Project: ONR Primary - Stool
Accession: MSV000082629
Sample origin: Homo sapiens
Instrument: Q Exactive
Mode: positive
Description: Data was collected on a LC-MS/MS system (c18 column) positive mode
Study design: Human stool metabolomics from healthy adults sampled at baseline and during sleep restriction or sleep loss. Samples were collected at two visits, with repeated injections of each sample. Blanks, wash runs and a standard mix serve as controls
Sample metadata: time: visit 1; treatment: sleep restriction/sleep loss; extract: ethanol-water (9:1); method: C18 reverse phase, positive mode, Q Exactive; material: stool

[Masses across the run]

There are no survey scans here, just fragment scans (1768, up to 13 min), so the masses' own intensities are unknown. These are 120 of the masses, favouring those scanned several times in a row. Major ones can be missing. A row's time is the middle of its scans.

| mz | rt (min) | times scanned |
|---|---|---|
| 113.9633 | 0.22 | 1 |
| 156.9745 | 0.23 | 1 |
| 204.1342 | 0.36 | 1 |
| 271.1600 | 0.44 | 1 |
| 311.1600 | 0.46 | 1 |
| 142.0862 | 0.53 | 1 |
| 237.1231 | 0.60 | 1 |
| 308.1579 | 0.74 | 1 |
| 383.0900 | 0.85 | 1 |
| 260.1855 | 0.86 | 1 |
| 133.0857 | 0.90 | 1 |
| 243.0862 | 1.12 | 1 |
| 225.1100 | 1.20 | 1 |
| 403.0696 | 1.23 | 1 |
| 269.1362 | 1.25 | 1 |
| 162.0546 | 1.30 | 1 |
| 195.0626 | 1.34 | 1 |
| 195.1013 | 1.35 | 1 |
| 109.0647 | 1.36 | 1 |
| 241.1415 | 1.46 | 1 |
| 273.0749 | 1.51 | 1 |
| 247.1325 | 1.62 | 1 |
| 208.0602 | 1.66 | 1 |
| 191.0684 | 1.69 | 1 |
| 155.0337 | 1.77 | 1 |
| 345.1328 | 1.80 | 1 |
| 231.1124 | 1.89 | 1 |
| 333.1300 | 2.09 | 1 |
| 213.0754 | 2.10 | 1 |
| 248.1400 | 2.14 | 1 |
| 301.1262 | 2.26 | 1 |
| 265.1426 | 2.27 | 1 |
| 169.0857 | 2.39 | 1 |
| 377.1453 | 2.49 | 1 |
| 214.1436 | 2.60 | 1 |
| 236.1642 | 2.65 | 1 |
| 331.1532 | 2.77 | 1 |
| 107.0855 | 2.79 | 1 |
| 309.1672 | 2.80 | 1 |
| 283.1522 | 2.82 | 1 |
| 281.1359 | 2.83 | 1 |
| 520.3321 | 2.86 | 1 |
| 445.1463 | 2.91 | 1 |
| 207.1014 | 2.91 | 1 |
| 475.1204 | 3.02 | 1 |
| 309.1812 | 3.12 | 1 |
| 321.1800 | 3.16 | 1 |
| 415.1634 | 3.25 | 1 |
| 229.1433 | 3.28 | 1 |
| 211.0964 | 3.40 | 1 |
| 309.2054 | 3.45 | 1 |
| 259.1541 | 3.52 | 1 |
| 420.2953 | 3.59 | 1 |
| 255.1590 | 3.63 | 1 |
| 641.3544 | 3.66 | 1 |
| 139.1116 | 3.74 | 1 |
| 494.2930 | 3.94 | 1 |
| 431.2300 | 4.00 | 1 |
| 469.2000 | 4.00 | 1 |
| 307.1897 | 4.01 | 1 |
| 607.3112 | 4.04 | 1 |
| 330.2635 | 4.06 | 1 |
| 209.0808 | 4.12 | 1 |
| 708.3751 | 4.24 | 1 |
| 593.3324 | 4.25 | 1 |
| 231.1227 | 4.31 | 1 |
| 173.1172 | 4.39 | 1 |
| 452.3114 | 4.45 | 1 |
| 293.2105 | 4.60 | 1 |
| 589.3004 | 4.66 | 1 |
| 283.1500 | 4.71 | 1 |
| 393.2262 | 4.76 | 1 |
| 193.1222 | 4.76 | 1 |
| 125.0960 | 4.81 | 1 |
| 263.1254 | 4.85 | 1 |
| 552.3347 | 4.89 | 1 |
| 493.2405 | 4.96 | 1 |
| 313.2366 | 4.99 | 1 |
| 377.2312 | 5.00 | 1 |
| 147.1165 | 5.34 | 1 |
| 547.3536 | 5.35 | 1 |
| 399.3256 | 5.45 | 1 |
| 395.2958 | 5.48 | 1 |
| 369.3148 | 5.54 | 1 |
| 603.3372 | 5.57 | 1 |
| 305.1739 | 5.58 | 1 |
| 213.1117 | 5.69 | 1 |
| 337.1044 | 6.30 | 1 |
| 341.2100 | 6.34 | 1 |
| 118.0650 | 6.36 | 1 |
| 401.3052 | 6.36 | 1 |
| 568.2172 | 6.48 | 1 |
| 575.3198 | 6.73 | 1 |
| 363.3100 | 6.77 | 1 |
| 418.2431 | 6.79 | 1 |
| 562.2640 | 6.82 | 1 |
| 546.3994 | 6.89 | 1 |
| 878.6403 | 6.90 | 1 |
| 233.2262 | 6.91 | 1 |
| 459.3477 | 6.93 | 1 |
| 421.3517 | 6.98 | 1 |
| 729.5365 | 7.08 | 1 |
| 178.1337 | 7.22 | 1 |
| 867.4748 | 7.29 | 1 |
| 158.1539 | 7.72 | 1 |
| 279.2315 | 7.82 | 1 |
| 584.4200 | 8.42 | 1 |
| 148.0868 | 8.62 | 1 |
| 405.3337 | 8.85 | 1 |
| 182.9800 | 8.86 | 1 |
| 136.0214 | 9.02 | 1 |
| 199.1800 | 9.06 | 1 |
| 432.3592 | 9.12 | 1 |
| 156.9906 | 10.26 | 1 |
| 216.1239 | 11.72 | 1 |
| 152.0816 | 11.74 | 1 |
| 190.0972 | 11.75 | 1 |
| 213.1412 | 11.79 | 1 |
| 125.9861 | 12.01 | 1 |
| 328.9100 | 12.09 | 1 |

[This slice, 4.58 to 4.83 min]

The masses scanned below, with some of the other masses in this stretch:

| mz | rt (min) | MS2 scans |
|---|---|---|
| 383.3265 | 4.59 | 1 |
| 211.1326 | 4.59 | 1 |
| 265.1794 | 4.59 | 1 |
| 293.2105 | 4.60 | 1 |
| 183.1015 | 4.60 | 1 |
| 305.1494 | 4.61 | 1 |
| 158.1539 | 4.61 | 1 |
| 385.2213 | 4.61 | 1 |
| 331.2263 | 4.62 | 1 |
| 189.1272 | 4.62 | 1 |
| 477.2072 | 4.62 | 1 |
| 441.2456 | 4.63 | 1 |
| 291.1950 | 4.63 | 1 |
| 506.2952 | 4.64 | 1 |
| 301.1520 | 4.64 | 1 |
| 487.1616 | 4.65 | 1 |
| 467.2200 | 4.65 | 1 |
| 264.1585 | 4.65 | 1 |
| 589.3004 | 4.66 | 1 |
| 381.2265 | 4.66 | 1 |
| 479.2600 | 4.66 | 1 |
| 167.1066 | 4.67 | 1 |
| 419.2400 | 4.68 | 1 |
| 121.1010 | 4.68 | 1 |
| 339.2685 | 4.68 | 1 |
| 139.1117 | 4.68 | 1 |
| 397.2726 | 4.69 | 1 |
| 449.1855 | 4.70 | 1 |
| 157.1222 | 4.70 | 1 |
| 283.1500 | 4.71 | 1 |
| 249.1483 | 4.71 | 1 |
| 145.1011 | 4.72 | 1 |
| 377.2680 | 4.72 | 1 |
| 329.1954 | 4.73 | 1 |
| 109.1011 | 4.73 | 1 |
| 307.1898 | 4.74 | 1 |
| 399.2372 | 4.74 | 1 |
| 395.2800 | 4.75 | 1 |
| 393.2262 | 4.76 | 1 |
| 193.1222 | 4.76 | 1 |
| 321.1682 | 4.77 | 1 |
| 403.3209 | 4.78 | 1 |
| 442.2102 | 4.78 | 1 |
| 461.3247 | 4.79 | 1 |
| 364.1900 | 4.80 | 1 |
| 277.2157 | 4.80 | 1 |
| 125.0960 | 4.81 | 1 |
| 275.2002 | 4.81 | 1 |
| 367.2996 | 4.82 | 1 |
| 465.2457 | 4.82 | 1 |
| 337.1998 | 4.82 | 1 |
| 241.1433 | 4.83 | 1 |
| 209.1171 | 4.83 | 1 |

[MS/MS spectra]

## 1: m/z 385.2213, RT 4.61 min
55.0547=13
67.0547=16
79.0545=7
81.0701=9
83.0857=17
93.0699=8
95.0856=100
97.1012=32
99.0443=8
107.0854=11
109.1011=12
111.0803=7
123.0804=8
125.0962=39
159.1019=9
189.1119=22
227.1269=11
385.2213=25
Ion formula probably C20H33O7+. A better scan would help confirm this.
Annotated peaks:
  55.0547: C4H7+
  67.0547: C5H7+
  79.0545: C6H7+
  81.0701: C6H9+
  83.0857: C6H11+
  93.0699: C7H9+
  95.0856: C7H11+
  97.1012: C7H13+
  99.0443: C5H7O2+
  107.0854: C8H11+
  109.1011: C8H13+
  111.0803: C7H11O+
  123.0804: C8H11O+
  125.0962: C8H13O+
  159.1019: C8H15O3+
  189.1119: C9H17O4+
  227.1269: C12H19O4+
  385.2213: C20H33O7+ precursor

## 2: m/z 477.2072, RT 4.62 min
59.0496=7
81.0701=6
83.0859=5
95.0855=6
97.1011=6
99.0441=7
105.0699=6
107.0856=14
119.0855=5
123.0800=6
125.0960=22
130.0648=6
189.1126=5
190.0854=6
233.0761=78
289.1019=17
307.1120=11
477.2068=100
By mass alone: 130.0648 C9H8N+, 125.0960 C8H13O+, 123.0800 C8H11O+, 119.0855 C9H11+, 107.0856 C8H11+, 105.0699 C8H9+, 99.0441 C5H7O2+, 97.1011 C7H13+, 95.0855 C7H11+, 83.0859 C6H11+, 81.0701 C6H9+, 59.0496 C3H7O+.

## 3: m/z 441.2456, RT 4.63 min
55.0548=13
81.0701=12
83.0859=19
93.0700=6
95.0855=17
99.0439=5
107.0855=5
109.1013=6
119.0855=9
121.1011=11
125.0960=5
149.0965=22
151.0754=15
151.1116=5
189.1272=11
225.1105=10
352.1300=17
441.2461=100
By mass alone: 151.1116 C10H15O+, 149.0965 C10H13O+, 125.0960 C8H13O+, 121.1011 C9H13+, 119.0855 C9H11+, 109.1013 C8H13+, 107.0855 C8H11+, 99.0439 C5H7O2+, 95.0855 C7H11+, 93.0700 C7H9+, 83.0859 C6H11+, 81.0701 C6H9+, 55.0548 C4H7+.

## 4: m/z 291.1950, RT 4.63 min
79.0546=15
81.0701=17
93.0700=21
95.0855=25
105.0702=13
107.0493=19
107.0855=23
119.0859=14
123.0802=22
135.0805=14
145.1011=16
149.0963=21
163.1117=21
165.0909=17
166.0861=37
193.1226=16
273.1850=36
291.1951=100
Ion formula C18H27O3+; adduct and structure open.
Annotated peaks:
  79.0546: C6H7+
  81.0701: C6H9+
  93.0700: C7H9+
  95.0855: C7H11+
  105.0702: C8H9+
  107.0493: C7H7O+
  107.0855: C8H11+
  119.0859: C9H11+
  123.0802: C8H11O+
  135.0805: C9H11O+
  145.1011: C11H13+
  149.0963: C10H13O+
  163.1117: C11H15O+
  165.0909: C10H13O2+
  193.1226: C12H17O2+ (loss of C6H10O)
  273.1850: C18H25O2+ (loss of H2O)
  291.1951: C18H27O3+ precursor

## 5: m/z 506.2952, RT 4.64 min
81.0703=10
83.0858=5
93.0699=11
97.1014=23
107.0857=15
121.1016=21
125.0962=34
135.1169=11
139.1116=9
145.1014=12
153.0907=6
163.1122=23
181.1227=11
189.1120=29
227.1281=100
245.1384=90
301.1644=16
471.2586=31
Ion formula probably C24H44NO10+.
Annotated peaks:
  81.0703: C6H9+
  83.0858: C6H11+
  93.0699: C7H9+
  97.1014: C7H13+
  107.0857: C8H11+
  121.1016: C9H13+
  125.0962: C8H13O+
  135.1169: C10H15+
  139.1116: C9H15O+
  145.1014: C11H13+
  153.0907: C9H13O2+
  163.1122: C11H15O+
  181.1227: C11H17O2+
  189.1120: C9H17O4+
  227.1281: C12H19O4+
  245.1384: C12H21O5+
  301.1644: C15H25O6+
  471.2586: C24H39O9+ (loss of H2O + NH3)

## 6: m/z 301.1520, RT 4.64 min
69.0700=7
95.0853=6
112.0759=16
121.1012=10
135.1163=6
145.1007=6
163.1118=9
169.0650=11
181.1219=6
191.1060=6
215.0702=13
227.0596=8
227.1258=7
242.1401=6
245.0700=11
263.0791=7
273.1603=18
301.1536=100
By mass alone: 163.1118 C11H15O+, 145.1007 C11H13+, 135.1163 C10H15+, 121.1012 C9H13+, 112.0759 C6H10NO+, 95.0853 C7H11+, 69.0700 C5H9+.

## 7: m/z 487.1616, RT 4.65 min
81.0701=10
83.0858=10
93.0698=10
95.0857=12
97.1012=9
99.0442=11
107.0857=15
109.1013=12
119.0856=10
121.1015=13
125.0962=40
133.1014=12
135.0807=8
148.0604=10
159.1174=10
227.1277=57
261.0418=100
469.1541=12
By mass alone: 148.0604 C5H10NO4+, 135.0807 C9H11O+, 133.1014 C10H13+, 125.0962 C8H13O+, 121.1015 C9H13+, 119.0856 C9H11+, 109.1013 C8H13+, 107.0857 C8H11+, 99.0442 C5H7O2+, 97.1012 C7H13+, 95.0857 C7H11+, 93.0698 C7H9+, 83.0858 C6H11+, 81.0701 C6H9+. Candidate ion formulas, none certain: C24H28N2O7P+, score 0.23.

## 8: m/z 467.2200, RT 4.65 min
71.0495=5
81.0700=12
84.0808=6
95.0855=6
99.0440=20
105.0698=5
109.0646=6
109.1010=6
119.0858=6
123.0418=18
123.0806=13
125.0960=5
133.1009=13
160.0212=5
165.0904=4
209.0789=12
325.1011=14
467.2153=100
By mass alone: 133.1009 C10H13+, 125.0960 C8H13O+, 123.0806 C8H11O+, 119.0858 C9H11+, 109.1010 C8H13+, 109.0646 C7H9O+, 105.0698 C8H9+, 99.0440 C5H7O2+, 95.0855 C7H11+, 84.0808 C5H10N+, 81.0700 C6H9+, 71.0495 C4H7O+.

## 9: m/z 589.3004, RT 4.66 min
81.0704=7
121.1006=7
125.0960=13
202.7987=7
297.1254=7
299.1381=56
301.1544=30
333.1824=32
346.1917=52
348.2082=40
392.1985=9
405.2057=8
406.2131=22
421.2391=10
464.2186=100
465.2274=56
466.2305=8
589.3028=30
Likely formula C33H40N4O6 ([M+H]+, ion C33H41N4O6+). Class: Tetrapyrroles and derivatives.
Annotated peaks:
  81.0704: C6H9+
  121.1006: C9H13+
  125.0960: C8H13O+
  299.1381: C17H19N2O3+
  301.1544: C17H21N2O3+
  333.1824: C21H23N3O+•
  346.1917: C22H24N3O+
  405.2057: C26H29O4+
  406.2131: C24H28N3O3+
  421.2391: C28H29N4+
  464.2186: C26H30N3O5+
  465.2274: C28H33O6+
  589.3028: C33H41N4O6+ precursor
Structure candidates for C33H40N4O6 [M+H]+, most likely first:
  0.10 CC=C1C(=CC2=NC(=Cc3[nH]c(CC4NC(=O)C(CC)=C4C)c(C)c3CCC(=O)O)C(CCC(=O)O)=C2C)NC(=O)C1C (in silico)
  0.90 not listed

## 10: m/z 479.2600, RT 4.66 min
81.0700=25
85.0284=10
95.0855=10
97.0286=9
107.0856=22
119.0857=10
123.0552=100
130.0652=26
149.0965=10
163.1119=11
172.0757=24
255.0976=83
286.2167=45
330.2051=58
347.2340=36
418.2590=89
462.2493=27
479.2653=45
By mass alone: 163.1119 C11H15O+, 149.0965 C10H13O+, 130.0652 C9H8N+, 123.0552 C6H7N2O+, 119.0857 C9H11+, 107.0856 C8H11+, 97.0286 C5H5O2+, 95.0855 C7H11+, 85.0284 C4H5O2+, 81.0700 C6H9+.

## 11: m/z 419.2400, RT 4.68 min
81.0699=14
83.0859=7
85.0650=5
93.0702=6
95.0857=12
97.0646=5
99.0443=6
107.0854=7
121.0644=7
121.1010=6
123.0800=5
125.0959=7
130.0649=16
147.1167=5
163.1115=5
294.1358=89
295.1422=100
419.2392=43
Ion formula probably C22H36NaO6+. A better scan would help confirm this. Much of the strong signal is not assigned to this ion.

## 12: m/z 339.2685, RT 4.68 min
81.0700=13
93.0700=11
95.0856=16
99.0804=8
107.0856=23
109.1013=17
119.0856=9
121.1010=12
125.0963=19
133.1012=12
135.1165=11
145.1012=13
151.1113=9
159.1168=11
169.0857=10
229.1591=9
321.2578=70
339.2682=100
Ion formula probably C24H35O+. A better scan would help confirm this.
Annotated peaks:
  81.0700: C6H9+
  93.0700: C7H9+
  95.0856: C7H11+
  99.0804: C6H11O+
  107.0856: C8H11+
  109.1013: C8H13+
  119.0856: C9H11+
  121.1010: C9H13+
  125.0963: C8H13O+
  133.1012: C10H13+
  135.1165: C10H15+
  145.1012: C11H13+
  151.1113: C10H15O+
  159.1168: C12H15+
  229.1591: C16H21O+
  321.2578: C24H33+ (loss of H2O)
  339.2682: C24H35O+ precursor
Structure candidates, most likely first:
  0.12 CC12CCC3C(CCC4CC(=C5C=CC=C5)CCC43C)C1CCC2O as [M+H]+
  0.06 C=C1C(=CC=C2CCCC3(C)C(C(C)=O)CCC23)CC2(CC2)CC1C as [M+H]+
  0.03 CCCCCC=CCC=CC1(C=CC2(C=CCCCC(=O)O)CC2)CC1 as [M+H-H2O]+
  0.79 not listed

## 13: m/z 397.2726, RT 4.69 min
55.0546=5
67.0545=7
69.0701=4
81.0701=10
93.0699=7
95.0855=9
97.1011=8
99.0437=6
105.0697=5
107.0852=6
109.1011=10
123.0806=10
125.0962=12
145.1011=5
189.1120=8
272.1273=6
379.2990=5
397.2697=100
Candidate ion formulas, none certain: C26H37O3+, score 0.66. If C26H37O3+: assigned product ions: 145.1011 C11H13+, 125.0962 C8H13O+, 123.0806 C8H11O+, 109.1011 C8H13+, 107.0852 C8H11+, 105.0697 C8H9+, 99.0437 C5H7O2+, 97.1011 C7H13+, 95.0855 C7H11+, 93.0699 C7H9+, 81.0701 C6H9+, 69.0701 C5H9+, 67.0545 C5H7+, 55.0546 C4H7+. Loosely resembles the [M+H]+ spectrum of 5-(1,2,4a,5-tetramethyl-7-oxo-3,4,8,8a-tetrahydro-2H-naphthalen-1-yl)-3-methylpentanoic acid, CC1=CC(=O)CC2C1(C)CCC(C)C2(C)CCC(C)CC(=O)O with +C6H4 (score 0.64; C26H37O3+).

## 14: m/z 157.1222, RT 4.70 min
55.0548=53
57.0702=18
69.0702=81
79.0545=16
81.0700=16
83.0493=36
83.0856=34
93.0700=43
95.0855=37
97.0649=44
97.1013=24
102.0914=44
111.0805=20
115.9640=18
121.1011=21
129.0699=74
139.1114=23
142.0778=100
Likely formula C9H16O2 ([M+H]+, ion C9H17O2+).
Annotated peaks:
  55.0548: C4H7+
  57.0702: C4H9+
  69.0702: C5H9+ (loss of C4H8O2)
  79.0545: C6H7+
  81.0700: C6H9+ (loss of C3H8O2)
  83.0493: C5H7O+ (loss of C4H10O)
  83.0856: C6H11+ (loss of C3H6O2)
  93.0700: C7H9+
  95.0855: C7H11+ (loss of C2H6O2)
  97.0649: C6H9O+ (loss of C3H8O)
  97.1013: C7H13+ (loss of C2H4O2)
  111.0805: C7H11O+ (loss of C2H6O)
  121.1011: C9H13+ (loss of 2 H2O)
  139.1114: C9H15O+ (loss of H2O)
Structure candidates for C9H16O2 [M+H]+, most likely first:
  0.08 Delta-nonalactone, CCCCC1CCCC(=O)O1
  0.04 Allyl hexanoate, C=CCOC(=O)CCCCC
  0.88 not listed

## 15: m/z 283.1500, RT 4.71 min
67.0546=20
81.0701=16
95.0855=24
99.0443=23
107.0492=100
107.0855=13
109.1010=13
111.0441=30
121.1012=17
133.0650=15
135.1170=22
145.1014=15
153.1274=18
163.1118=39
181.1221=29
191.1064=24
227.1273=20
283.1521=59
By mass alone: 153.1274 C10H17O+, 145.1014 C11H13+, 121.1012 C9H13+, 109.1010 C8H13+, 107.0855 C8H11+, 99.0443 C5H7O2+, 95.0855 C7H11+, 81.0701 C6H9+, 67.0546 C5H7+.

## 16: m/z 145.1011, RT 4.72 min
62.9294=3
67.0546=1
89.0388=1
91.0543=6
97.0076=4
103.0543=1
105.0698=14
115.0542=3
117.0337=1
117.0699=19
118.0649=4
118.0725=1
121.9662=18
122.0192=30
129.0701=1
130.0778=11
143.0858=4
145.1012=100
Ion formula C11H13+; adduct and structure open.

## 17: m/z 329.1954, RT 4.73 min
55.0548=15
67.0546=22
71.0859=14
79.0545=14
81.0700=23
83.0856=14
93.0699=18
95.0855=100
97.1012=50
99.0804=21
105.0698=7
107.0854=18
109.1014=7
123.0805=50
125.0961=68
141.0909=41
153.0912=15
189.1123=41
Likely formula C17H28O6 ([M+H]+, ion C17H29O6+).
Annotated peaks:
  55.0548: C4H7+
  67.0546: C5H7+
  71.0859: C5H11+
  79.0545: C6H7+
  81.0700: C6H9+
  83.0856: C6H11+
  93.0699: C7H9+
  95.0855: C7H11+
  97.1012: C7H13+
  99.0804: C6H11O+
  105.0698: C8H9+
  107.0854: C8H11+
  109.1014: C8H13+
  123.0805: C8H11O+
  125.0961: C8H13O+
  141.0909: C8H13O2+
  153.0912: C9H13O2+
  189.1123: C9H17O4+

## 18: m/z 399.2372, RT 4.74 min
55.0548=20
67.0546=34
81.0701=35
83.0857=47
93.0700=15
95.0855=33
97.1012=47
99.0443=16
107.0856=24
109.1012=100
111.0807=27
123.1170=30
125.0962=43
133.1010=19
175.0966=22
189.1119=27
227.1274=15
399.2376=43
Ion formula C21H35O7+; adduct and structure open. A better scan would help confirm this.
Annotated peaks:
  55.0548: C4H7+
  67.0546: C5H7+
  81.0701: C6H9+
  83.0857: C6H11+
  93.0700: C7H9+
  95.0855: C7H11+
  97.1012: C7H13+
  99.0443: C5H7O2+
  107.0856: C8H11+
  109.1012: C8H13+
  111.0807: C7H11O+
  123.1170: C9H15+
  125.0962: C8H13O+
  133.1010: C10H13+
  175.0966: C8H15O4+
  189.1119: C9H17O4+
  227.1274: C12H19O4+
  399.2376: C21H35O7+ precursor

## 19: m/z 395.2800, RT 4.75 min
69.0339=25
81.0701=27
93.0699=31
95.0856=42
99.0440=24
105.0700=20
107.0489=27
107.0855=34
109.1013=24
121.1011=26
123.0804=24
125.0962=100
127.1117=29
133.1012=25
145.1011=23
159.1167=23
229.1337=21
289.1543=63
By mass alone: 159.1167 C12H15+, 145.1011 C11H13+, 133.1012 C10H13+, 127.1117 C8H15O+, 125.0962 C8H13O+, 123.0804 C8H11O+, 121.1011 C9H13+, 109.1013 C8H13+, 107.0855 C8H11+, 107.0489 C7H7O+, 105.0700 C8H9+, 99.0440 C5H7O2+, 95.0856 C7H11+, 93.0699 C7H9+, 81.0701 C6H9+, 69.0339 C4H5O+.

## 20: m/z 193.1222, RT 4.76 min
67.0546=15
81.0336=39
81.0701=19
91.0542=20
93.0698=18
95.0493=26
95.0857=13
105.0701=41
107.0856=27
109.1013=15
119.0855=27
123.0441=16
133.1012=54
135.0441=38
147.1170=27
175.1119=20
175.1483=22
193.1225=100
[M+H-H2O]+ of C12H18O3; a weak lead is Jasmonic acid, CCC=CCC1C(=O)CCC1CC(=O)O or something close to it.
Annotated peaks:
  67.0546: C5H7+
  81.0336: C5H5O+
  81.0701: C6H9+
  91.0542: C7H7+
  93.0698: C7H9+
  95.0493: C6H7O+ (loss of C6H10O)
  95.0857: C7H11+ (loss of C5H6O2)
  105.0701: C8H9+ (loss of C4H8O2)
  107.0856: C8H11+ (loss of C4H6O2)
  109.1013: C8H13+ (loss of C4H4O2)
  119.0855: C9H11+ (loss of C3H6O2)
  123.0441: C7H7O2+ (loss of C5H10)
  133.1012: C10H13+ (loss of C2H4O2)
  135.0441: C8H7O2+ (loss of C4H10)
  147.1170: C11H15+ (loss of CH2O2)
  175.1119: C12H15O+ (loss of H2O)
  193.1225: C12H17O2+ precursor
Structure candidates for C12H18O3 [M+H-H2O]+, most likely first:
  0.19 Jasmonic acid, CCC=CCC1C(=O)CCC1CC(=O)O
  0.81 not listed

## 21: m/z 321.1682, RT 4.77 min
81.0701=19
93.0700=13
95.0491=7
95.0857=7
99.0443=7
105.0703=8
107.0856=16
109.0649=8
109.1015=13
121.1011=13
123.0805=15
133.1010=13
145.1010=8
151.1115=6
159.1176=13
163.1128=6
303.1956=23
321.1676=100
Ion formula probably C16H26NaO5+. Another ion of the same compound would help confirm this.
Annotated peaks:
  81.0701: C6H9+
  93.0700: C7H9+
  95.0491: C6H7O+
  95.0857: C7H11+
  99.0443: C5H7O2+
  105.0703: C8H9+
  107.0856: C8H11+
  109.0649: C7H9O+
  109.1015: C8H13+
  121.1011: C9H13+
  123.0805: C8H11O+
  133.1010: C10H13+
  145.1010: C11H13+
  151.1115: C10H15O+
  159.1176: C12H15+
  321.1676: C16H26NaO5+ precursor

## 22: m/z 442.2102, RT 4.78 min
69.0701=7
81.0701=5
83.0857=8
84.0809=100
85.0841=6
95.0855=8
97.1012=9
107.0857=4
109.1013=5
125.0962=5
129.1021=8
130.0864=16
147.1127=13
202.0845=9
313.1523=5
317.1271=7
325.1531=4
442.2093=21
Likely formula C25H29N3O3 ([M+Na]+, ion C25H29N3NaO3+). A better scan would help confirm this.
Annotated peaks:
  69.0701: C5H9+
  81.0701: C6H9+
  83.0857: C6H11+
  84.0809: C5H10N+
  95.0855: C7H11+
  97.1012: C7H13+
  107.0857: C8H11+
  109.1013: C8H13+
  125.0962: C8H13O+
  129.1021: C6H13N2O+
  130.0864: C6H12NO2+
  147.1127: C6H15N2O2+
  202.0845: C10H13NNaO2+
  313.1523: C16H22N2NaO3+
  317.1271: C18H18N2NaO2+
  325.1531: C17H22N2NaO3+
  442.2093: C25H29N3NaO3+ precursor

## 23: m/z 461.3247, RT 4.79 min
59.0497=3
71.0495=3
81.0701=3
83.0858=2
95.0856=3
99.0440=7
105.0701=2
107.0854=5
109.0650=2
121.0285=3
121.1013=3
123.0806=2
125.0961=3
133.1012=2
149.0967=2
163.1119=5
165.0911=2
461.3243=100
Likely formula C28H44O5 ([M+H]+, ion C28H45O5+). A better scan would help confirm this.
Annotated peaks:
  59.0497: C3H7O+
  71.0495: C4H7O+
  81.0701: C6H9+
  83.0858: C6H11+
  95.0856: C7H11+
  99.0440: C5H7O2+
  105.0701: C8H9+
  107.0854: C8H11+
  109.0650: C7H9O+
  121.0285: C7H5O2+
  121.1013: C9H13+
  123.0806: C8H11O+
  125.0961: C8H13O+
  133.1012: C10H13+
  149.0967: C10H13O+
  163.1119: C11H15O+
  165.0911: C10H13O2+
  461.3243: C28H45O5+ precursor

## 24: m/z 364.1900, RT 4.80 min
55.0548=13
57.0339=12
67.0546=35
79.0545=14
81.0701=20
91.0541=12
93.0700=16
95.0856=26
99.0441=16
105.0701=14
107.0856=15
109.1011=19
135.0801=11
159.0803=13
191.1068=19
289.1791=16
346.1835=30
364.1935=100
By mass alone: 135.0801 C9H11O+, 109.1011 C8H13+, 107.0856 C8H11+, 105.0701 C8H9+, 99.0441 C5H7O2+, 95.0856 C7H11+, 93.0700 C7H9+, 91.0541 C7H7+, 81.0701 C6H9+, 79.0545 C6H7+, 67.0546 C5H7+, 57.0339 C3H5O+, 55.0548 C4H7+.

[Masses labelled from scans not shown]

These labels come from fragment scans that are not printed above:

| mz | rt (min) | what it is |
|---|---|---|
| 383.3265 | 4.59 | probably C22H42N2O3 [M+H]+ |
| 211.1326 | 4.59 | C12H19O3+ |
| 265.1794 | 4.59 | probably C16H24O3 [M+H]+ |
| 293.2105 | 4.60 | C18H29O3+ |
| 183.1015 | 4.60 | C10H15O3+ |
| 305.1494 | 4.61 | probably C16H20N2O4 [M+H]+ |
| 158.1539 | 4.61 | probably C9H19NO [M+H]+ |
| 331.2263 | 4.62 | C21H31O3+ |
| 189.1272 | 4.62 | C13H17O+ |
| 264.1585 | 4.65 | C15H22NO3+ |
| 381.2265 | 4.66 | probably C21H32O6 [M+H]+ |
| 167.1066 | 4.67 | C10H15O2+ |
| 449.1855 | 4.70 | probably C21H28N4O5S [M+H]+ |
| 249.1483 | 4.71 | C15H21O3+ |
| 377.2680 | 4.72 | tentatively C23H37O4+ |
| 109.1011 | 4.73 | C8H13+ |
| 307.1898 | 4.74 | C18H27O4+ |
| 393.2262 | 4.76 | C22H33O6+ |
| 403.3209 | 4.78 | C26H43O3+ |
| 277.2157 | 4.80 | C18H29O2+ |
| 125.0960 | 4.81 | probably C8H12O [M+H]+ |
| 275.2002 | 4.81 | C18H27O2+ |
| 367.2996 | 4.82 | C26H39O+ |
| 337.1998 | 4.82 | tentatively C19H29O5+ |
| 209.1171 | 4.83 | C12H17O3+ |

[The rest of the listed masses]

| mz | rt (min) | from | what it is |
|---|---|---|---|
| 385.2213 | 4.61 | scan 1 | tentatively C20H33O7+ |
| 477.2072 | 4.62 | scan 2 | unassigned |
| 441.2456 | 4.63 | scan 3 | unassigned |
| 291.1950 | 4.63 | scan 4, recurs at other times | C18H27O3+ (perhaps background, or a peak's tail) |
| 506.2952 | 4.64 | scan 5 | tentatively C24H44NO10+ |
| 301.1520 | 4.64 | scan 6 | unassigned |
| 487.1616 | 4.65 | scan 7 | unassigned |
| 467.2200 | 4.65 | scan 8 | unassigned |
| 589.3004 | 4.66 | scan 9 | probably C33H40N4O6 [M+H]+ |
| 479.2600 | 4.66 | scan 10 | unassigned |
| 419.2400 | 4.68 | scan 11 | tentatively C22H36NaO6+ (the spectrum may be mixed) |
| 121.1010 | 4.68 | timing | probably [M+H-2H2O]+ of the molecule that gives 157.1222 (C9H16O2) |
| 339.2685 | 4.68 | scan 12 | tentatively C24H35O+ |
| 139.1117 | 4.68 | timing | probably [M+H-H2O]+ of the molecule that gives 157.1222 (C9H16O2) |
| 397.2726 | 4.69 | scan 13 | unassigned |
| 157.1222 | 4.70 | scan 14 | probably C9H16O2 [M+H]+ |
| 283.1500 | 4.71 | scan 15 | unassigned |
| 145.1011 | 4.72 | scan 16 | probably C11H13+ |
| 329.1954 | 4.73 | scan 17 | probably C17H28O6 [M+H]+ |
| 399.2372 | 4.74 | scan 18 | probably C21H35O7+ |
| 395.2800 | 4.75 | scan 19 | unassigned |
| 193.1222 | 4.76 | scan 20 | tentatively Jasmonic acid or an isomer, C12H18O3 [M+H-H2O]+ |
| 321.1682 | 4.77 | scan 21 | tentatively C16H26NaO5+ |
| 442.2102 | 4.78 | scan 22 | probably C25H29N3O3 [M+Na]+ |
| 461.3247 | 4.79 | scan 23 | probably C28H44O5 [M+H]+ |
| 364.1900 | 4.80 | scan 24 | unassigned |
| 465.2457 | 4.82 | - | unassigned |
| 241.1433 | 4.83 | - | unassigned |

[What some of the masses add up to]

- At 4.70 min, 3 masses probably come from one molecule, C9H16O2: 157.1222 [M+H]+, 139.1117 [M+H-H2O]+ and 121.1010 [M+H-2H2O]+.